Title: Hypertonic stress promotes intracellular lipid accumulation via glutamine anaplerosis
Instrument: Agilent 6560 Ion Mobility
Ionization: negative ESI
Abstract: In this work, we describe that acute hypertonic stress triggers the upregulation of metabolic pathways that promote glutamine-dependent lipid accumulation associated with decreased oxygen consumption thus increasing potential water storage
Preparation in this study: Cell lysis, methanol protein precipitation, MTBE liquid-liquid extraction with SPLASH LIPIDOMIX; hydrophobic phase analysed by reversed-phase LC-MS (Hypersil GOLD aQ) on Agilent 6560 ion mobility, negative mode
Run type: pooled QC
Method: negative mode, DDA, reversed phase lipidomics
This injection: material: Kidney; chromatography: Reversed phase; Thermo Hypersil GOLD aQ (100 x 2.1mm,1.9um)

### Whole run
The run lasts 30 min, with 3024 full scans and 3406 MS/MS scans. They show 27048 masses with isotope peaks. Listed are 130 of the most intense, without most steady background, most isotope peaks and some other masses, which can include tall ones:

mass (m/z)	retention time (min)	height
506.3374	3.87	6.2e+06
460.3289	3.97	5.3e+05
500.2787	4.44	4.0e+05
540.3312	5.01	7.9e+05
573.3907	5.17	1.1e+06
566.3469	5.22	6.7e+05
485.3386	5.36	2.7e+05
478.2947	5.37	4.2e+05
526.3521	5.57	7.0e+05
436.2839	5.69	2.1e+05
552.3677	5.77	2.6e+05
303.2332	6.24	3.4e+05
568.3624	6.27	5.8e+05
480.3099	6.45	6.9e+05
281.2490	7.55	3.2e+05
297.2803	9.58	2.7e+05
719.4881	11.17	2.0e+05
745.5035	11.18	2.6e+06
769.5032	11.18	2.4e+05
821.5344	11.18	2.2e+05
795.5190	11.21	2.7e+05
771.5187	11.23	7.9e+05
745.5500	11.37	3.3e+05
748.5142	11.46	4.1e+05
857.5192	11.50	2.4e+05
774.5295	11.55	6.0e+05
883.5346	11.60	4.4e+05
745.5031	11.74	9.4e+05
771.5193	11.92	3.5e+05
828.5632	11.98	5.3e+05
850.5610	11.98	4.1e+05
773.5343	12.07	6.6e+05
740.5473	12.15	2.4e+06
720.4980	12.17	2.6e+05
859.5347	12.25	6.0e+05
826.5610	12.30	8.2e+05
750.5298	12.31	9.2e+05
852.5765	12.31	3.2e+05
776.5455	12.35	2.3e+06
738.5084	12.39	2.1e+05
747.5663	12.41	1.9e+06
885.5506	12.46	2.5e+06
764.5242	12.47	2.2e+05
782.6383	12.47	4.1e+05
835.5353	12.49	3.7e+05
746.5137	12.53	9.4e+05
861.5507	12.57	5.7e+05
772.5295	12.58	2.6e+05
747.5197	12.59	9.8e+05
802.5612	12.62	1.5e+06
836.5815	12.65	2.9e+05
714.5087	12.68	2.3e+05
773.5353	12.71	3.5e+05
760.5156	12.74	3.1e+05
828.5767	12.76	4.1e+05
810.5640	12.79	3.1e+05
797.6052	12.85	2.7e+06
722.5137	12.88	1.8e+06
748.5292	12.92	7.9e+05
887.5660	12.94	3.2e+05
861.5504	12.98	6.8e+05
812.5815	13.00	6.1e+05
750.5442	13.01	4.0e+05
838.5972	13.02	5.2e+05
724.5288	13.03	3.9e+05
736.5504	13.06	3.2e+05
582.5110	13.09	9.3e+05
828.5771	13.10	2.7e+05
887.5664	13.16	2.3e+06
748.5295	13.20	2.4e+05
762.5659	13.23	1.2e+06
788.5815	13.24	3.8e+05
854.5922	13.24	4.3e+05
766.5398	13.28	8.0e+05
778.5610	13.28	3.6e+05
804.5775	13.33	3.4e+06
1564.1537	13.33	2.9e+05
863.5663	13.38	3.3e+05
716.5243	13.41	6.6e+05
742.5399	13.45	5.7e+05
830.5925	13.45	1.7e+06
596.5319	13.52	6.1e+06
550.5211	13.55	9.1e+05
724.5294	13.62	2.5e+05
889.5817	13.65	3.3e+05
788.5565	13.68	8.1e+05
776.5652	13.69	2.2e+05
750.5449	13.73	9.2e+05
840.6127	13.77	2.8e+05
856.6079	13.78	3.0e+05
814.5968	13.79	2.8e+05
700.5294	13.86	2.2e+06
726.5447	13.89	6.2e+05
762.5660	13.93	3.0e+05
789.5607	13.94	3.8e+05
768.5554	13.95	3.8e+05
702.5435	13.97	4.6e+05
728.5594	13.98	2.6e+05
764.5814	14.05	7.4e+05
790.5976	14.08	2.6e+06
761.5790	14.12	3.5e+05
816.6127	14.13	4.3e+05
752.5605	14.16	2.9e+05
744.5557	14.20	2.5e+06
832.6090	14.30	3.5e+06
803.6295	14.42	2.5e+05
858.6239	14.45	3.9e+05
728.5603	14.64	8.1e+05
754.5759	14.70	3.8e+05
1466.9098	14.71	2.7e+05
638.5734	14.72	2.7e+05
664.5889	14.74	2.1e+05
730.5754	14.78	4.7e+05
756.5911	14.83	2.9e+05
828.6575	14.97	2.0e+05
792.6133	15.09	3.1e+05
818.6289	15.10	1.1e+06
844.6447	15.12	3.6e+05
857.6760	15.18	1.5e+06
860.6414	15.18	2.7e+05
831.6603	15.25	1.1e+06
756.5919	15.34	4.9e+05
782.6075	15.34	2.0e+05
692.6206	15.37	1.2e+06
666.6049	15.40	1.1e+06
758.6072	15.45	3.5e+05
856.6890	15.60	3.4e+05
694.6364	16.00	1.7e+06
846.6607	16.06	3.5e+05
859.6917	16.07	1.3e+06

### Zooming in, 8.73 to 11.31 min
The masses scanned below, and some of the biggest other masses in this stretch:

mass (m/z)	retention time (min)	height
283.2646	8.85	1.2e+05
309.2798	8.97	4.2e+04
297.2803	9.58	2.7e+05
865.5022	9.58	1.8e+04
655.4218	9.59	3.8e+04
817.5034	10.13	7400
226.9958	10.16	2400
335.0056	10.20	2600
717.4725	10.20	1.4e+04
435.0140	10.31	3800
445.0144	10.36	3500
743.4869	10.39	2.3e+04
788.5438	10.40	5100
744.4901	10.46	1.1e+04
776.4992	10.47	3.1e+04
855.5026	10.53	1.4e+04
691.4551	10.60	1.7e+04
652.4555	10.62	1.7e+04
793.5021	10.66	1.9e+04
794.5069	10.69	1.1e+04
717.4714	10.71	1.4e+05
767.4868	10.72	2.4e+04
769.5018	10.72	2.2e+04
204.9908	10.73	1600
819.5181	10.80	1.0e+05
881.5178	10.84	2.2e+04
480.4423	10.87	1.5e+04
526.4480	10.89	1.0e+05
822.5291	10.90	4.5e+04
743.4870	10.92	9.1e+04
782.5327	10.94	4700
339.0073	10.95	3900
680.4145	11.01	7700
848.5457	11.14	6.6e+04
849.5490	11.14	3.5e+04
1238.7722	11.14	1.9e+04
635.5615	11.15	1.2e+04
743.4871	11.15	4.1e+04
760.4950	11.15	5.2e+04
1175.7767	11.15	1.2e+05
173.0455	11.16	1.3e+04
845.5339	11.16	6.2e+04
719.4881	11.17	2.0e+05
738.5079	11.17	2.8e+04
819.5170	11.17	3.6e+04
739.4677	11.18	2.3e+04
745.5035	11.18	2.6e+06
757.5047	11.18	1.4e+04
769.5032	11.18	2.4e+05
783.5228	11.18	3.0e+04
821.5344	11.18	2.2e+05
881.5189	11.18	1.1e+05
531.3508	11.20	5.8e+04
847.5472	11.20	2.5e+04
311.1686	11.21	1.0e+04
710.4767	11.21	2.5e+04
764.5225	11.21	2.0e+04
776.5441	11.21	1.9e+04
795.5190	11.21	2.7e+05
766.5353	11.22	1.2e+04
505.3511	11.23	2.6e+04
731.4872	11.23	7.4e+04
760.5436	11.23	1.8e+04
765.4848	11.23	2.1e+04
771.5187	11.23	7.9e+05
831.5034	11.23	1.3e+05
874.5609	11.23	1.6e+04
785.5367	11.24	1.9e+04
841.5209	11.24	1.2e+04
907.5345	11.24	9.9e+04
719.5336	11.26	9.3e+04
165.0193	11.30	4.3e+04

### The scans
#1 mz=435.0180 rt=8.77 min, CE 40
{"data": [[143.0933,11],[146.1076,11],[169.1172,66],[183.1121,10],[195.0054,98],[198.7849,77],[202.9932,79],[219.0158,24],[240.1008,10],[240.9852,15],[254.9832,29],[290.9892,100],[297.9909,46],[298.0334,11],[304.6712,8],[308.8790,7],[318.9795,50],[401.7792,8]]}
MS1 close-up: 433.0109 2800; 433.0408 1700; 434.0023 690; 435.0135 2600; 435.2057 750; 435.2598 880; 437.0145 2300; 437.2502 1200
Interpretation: Not annotated.

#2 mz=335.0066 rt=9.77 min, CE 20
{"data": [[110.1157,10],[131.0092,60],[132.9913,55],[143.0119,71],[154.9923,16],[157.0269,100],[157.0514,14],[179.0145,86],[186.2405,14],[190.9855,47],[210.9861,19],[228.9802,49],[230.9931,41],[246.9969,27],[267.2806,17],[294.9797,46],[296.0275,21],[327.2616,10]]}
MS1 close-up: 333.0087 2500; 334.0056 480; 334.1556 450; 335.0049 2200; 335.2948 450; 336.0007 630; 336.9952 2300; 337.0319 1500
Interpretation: No confident match or formula.

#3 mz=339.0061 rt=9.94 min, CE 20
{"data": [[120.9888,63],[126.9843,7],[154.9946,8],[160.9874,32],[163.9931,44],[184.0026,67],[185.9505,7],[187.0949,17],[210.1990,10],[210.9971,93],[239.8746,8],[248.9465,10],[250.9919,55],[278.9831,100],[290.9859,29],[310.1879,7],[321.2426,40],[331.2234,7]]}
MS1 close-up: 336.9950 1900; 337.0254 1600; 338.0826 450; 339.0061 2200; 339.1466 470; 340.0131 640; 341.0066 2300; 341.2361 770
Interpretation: Candidate ion formulas, none certain: C14H6F3N2O3S-, score 0.12. Mass differences fit C2H4O2 to 278.9831.

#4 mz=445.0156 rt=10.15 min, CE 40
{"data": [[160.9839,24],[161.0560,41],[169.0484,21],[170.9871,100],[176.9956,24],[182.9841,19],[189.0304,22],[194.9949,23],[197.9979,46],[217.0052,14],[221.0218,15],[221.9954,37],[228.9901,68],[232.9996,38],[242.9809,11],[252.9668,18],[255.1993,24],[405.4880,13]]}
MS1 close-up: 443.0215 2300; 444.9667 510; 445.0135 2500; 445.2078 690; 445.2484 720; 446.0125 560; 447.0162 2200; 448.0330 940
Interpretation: Candidate ion formulas, none certain: C10H15N4O12P2-, score 0.17. The spectrum may be mixed.

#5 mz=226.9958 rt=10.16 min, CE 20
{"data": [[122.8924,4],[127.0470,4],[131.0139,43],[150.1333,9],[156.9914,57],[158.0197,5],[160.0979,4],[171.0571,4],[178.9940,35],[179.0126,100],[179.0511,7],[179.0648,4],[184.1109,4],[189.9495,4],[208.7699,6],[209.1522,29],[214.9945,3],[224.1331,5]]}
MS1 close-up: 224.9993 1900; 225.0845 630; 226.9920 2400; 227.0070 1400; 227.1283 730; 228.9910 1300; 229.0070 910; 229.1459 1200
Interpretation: Best ion formula, uncertain: C8H7N2O2S2-. This scan alone may not settle the call.

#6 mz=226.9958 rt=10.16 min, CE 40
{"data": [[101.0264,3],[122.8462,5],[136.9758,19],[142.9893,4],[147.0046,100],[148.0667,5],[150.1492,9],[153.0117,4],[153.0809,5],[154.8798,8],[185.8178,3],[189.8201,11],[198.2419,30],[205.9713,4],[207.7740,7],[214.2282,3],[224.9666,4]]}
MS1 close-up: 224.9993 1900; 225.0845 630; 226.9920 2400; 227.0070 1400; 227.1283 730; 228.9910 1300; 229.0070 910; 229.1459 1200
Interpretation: Likely formula C8H8N2O2S2 ([M-H]-, ion C8H7N2O2S2-).

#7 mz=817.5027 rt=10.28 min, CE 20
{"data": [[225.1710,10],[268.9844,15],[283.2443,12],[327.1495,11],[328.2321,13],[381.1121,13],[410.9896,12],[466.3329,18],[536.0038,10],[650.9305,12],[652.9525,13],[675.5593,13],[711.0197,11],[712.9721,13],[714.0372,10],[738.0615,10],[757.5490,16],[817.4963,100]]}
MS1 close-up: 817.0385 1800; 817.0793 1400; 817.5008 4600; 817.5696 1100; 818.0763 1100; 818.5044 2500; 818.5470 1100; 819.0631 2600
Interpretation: Best ion formula, uncertain: C46H74O10P-. The spectrum may be mixed.

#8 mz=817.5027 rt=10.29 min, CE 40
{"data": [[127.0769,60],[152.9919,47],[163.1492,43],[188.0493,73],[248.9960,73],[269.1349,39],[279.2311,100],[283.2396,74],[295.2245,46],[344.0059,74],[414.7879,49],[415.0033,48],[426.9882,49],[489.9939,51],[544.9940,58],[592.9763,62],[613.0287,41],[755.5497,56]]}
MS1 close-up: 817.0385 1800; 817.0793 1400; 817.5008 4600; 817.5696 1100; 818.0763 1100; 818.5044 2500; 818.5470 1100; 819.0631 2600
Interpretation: Best ion formula, uncertain: C46H74O10P-. This scan alone may not settle the call. The spectrum may be mixed.

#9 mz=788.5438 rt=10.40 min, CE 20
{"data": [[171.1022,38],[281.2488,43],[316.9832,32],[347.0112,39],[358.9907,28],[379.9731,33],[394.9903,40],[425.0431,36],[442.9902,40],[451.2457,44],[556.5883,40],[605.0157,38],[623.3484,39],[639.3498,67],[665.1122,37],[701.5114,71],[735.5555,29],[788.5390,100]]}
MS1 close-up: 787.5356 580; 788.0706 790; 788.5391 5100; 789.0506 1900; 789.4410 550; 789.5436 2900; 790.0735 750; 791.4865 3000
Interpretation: Best ion formula, uncertain: C42H79NO10P-.

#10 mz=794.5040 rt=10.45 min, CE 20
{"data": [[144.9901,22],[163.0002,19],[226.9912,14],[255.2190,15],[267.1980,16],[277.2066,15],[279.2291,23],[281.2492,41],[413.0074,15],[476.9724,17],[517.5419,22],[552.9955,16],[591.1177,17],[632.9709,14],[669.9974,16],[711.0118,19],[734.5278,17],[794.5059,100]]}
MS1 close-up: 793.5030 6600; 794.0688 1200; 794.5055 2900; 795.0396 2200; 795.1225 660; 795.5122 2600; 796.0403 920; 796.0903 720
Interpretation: Best ion formula, uncertain: C44H74O10P-. What was isolated is the M+1 isotope of that ion. The spectrum may be mixed.

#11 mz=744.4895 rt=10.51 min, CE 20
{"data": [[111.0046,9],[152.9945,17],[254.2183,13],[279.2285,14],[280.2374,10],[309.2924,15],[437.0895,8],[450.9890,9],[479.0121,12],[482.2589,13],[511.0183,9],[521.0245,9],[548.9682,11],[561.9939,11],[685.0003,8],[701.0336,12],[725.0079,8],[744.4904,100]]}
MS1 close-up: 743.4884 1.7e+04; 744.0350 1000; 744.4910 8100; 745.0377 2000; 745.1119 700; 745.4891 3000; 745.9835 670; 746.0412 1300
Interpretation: Best ion formula, uncertain: C40H72O10P-. What was isolated is the M+1 isotope of that ion.

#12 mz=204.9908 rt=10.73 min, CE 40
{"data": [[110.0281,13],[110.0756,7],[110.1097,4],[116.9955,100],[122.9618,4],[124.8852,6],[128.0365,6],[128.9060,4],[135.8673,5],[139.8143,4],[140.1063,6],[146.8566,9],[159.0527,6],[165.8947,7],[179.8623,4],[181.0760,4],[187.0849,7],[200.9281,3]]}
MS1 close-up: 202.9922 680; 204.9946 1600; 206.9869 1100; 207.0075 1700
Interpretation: Candidate ion formulas, none certain: C6H6O6P-, score 0.26.

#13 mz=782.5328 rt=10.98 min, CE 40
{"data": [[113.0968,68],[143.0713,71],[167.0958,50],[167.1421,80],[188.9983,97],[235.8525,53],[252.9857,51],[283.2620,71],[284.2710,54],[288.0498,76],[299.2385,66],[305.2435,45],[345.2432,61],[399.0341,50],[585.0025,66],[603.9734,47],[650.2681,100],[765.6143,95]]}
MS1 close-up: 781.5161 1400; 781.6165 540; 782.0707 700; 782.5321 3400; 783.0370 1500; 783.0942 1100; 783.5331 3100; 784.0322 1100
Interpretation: No confident match or formula. The spectrum may be mixed.

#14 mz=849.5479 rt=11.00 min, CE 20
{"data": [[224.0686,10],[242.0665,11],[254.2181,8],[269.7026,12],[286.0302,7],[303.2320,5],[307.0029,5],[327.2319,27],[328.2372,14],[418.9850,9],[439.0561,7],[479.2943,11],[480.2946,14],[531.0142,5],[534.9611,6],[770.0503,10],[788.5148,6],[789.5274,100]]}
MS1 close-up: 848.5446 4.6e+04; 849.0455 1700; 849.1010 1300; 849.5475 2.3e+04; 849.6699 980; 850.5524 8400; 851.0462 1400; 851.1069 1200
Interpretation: Tentatively the lipid PC 38:7 (C46H78NO8P, [M+HCOO]-). What was isolated is the M+1 isotope of that ion.

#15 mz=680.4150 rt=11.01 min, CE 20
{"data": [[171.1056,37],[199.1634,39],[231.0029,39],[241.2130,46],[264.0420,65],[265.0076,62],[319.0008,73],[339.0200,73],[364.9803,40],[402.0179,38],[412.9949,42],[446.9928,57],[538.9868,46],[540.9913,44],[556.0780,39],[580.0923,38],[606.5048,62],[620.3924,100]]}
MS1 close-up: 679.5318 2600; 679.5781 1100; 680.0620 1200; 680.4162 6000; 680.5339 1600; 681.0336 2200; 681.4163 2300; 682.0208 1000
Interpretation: Best ion formula, uncertain: C33H63NO11P-. The spectrum may be mixed.

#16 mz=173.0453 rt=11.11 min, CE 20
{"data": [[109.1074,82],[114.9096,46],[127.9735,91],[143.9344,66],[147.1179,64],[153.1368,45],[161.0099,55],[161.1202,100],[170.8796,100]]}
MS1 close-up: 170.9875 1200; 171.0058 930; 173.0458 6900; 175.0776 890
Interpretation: Best ion formula, uncertain: C7H9O5-. Much of the strong signal is not assigned to this ion.

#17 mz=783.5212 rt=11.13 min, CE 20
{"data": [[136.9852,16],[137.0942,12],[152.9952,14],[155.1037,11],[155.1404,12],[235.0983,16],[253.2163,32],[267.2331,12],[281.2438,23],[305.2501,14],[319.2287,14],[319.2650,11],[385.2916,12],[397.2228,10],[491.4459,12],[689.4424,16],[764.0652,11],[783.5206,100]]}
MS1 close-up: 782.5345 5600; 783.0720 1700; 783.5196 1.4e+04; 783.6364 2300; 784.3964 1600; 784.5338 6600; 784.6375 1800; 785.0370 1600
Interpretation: The fragments point to phosphatidylglycerol (or its isomer BMP): PG 16:1_21:3, C43H77O10P, [M-H]-.

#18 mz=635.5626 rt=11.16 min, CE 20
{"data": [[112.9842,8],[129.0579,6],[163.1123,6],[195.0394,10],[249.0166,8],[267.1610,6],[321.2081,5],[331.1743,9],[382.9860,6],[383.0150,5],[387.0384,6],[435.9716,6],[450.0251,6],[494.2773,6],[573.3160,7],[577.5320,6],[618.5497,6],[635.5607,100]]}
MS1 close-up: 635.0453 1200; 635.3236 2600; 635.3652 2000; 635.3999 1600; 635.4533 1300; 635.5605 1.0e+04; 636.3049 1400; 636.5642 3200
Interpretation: Best ion formula, uncertain: C40H75O5-. This scan alone may not settle the call.

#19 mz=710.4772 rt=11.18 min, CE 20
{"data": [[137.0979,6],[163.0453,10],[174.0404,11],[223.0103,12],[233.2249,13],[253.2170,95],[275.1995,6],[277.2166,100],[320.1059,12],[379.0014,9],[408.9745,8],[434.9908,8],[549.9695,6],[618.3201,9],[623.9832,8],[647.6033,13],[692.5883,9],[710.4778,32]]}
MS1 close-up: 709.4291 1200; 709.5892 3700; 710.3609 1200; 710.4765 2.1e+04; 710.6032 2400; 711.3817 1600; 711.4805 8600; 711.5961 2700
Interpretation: Probably PE 34:4, C39H70NO8P, as [M-H]-.

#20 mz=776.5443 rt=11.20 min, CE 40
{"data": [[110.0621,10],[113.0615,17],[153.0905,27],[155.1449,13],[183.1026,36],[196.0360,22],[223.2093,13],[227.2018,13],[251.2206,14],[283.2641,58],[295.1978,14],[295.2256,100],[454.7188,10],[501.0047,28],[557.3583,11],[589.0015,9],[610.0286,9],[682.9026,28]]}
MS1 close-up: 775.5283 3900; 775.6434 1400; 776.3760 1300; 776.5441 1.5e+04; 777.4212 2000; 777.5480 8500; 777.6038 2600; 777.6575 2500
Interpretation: Best ion formula, uncertain: C41H79NO10P-.

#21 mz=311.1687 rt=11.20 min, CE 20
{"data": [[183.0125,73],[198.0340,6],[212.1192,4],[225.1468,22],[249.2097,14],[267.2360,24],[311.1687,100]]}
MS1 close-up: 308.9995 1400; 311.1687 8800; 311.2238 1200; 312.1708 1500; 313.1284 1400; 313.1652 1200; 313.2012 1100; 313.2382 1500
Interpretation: Likely formula C17H28O3S ([M-H]-, ion C17H27O3S-). This scan alone may not settle the call.
Structure candidates for C17H28O3S [M-H]-, most likely first:
- C11-LAS, CCCCCCC(CCCC)c1ccc(S(=O)(=O)O)cc1 0.11
- 4-undecan-4-ylbenzenesulfonic acid, CCCCCCCC(CCC)c1ccc(S(=O)(=O)O)cc1 (in silico) 0.03
- 4-undecan-3-ylbenzenesulfonic acid, CCCCCCCCC(CC)c1ccc(S(=O)(=O)O)cc1 0.03
- something else 0.83

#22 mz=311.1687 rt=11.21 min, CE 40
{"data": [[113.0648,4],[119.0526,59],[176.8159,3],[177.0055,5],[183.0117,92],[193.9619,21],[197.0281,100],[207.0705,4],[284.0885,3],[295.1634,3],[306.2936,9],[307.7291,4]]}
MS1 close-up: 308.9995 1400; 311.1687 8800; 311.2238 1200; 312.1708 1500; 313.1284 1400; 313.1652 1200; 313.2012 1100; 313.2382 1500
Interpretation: Likely formula C17H28O3S ([M-H]-, ion C17H27O3S-).
Structure candidates for C17H28O3S [M-H]-, most likely first:
- C11-LAS, CCCCCCC(CCCC)c1ccc(S(=O)(=O)O)cc1 0.14
- 4-undecan-4-ylbenzenesulfonic acid, CCCCCCCC(CCC)c1ccc(S(=O)(=O)O)cc1 (in silico) 0.04
- 4-undecan-3-ylbenzenesulfonic acid, CCCCCCCCC(CC)c1ccc(S(=O)(=O)O)cc1 0.04
- 4-undecylbenzenesulfonic acid, CCCCCCCCCCCc1ccc(S(=O)(=O)O)cc1 0.03
- something else 0.75

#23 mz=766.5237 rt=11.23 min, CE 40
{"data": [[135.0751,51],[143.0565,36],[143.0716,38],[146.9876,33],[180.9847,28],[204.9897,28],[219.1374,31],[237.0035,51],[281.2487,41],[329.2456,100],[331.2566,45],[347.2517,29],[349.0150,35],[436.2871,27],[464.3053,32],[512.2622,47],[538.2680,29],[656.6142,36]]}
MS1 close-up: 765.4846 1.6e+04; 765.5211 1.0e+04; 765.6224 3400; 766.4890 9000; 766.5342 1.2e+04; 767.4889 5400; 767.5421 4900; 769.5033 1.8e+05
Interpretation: Best ion formula, uncertain: C39H77NO11P-.

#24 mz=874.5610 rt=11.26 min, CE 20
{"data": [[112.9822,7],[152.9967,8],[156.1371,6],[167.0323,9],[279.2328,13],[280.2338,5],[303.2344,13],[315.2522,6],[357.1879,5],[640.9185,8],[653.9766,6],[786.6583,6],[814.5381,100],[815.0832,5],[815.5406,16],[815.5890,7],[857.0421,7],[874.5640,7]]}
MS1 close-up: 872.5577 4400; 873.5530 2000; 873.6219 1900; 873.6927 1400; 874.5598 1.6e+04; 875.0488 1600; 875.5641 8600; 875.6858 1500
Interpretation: Tentatively the lipid PE 42:8 (C47H78NO8P, [M+CH3COO]-).

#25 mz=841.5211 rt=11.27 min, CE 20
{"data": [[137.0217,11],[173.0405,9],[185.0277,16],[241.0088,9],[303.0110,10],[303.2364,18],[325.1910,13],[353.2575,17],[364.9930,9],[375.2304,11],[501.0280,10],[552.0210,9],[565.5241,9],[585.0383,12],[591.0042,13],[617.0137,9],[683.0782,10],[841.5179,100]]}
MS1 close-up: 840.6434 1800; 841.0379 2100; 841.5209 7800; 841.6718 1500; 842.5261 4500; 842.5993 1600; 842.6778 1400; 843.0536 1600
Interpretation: Ion formula C45H78O12P-; adduct and structure open. This ion alone may not settle the call.

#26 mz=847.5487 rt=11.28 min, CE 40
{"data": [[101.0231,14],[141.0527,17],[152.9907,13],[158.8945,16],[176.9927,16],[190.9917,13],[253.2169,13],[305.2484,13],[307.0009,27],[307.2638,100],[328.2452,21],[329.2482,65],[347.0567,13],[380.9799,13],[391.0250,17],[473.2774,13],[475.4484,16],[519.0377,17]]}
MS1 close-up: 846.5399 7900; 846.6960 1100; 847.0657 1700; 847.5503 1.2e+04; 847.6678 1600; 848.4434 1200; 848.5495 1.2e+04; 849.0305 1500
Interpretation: Best ion formula, uncertain: C48H80O10P-.

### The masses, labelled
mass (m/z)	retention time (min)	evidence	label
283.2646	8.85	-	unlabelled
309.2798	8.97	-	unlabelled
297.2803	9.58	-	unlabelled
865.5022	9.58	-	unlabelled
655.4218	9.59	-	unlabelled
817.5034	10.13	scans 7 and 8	tentatively C46H74O10P- (the spectrum may be mixed)
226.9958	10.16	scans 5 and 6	probably C8H8N2O2S2 [M-H]-
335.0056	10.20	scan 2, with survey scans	probably an isotope peak of 333.0082
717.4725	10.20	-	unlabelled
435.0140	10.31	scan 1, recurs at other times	unlabelled (perhaps background, or a peak's tail)
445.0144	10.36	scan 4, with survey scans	probably an isotope peak of 443.0148
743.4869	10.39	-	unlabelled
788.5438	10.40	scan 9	tentatively C42H79NO10P-
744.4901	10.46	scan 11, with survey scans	probably an isotope peak of 743.4869
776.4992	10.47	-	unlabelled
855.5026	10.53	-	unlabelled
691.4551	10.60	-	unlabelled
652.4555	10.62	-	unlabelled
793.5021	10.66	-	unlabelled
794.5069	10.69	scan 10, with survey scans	probably an isotope peak of 793.5021
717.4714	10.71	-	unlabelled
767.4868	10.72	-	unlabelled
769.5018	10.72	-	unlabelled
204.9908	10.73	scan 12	unlabelled
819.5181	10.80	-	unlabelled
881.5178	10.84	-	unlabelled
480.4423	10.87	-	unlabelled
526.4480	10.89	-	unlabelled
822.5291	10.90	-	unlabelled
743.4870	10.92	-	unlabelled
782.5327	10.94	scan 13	unlabelled
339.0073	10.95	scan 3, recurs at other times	unlabelled (perhaps background, or a peak's tail)
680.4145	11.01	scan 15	tentatively C33H63NO11P- (the spectrum may be mixed)
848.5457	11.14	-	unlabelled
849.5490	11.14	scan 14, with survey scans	probably an isotope peak of 848.5457
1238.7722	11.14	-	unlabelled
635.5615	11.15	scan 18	tentatively C40H75O5-
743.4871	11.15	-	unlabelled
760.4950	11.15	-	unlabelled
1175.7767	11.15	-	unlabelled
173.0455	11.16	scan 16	tentatively C7H9O5- (the spectrum may be mixed)
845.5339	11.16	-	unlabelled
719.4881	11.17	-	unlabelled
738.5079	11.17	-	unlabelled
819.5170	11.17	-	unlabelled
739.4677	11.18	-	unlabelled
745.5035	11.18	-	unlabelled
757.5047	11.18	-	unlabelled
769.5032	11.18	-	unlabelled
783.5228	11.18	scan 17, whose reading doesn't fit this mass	unlabelled
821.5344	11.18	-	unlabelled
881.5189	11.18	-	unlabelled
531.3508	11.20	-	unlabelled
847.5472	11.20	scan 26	tentatively C48H80O10P-
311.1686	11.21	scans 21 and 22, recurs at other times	probably C17H28O3S [M-H]- (perhaps background, or a peak's tail)
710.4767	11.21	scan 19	likely PE 34:4, C39H70NO8P [M-H]-
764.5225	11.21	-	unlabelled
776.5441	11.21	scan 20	tentatively C41H79NO10P-
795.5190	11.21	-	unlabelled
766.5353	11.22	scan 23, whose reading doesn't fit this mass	unlabelled
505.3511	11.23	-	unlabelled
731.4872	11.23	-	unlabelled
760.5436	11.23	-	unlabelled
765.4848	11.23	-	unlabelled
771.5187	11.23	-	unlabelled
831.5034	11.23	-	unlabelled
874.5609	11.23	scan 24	tentatively PE 42:8, C47H78NO8P [M+CH3COO]-
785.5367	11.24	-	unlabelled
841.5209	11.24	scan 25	probably C45H78O12P-
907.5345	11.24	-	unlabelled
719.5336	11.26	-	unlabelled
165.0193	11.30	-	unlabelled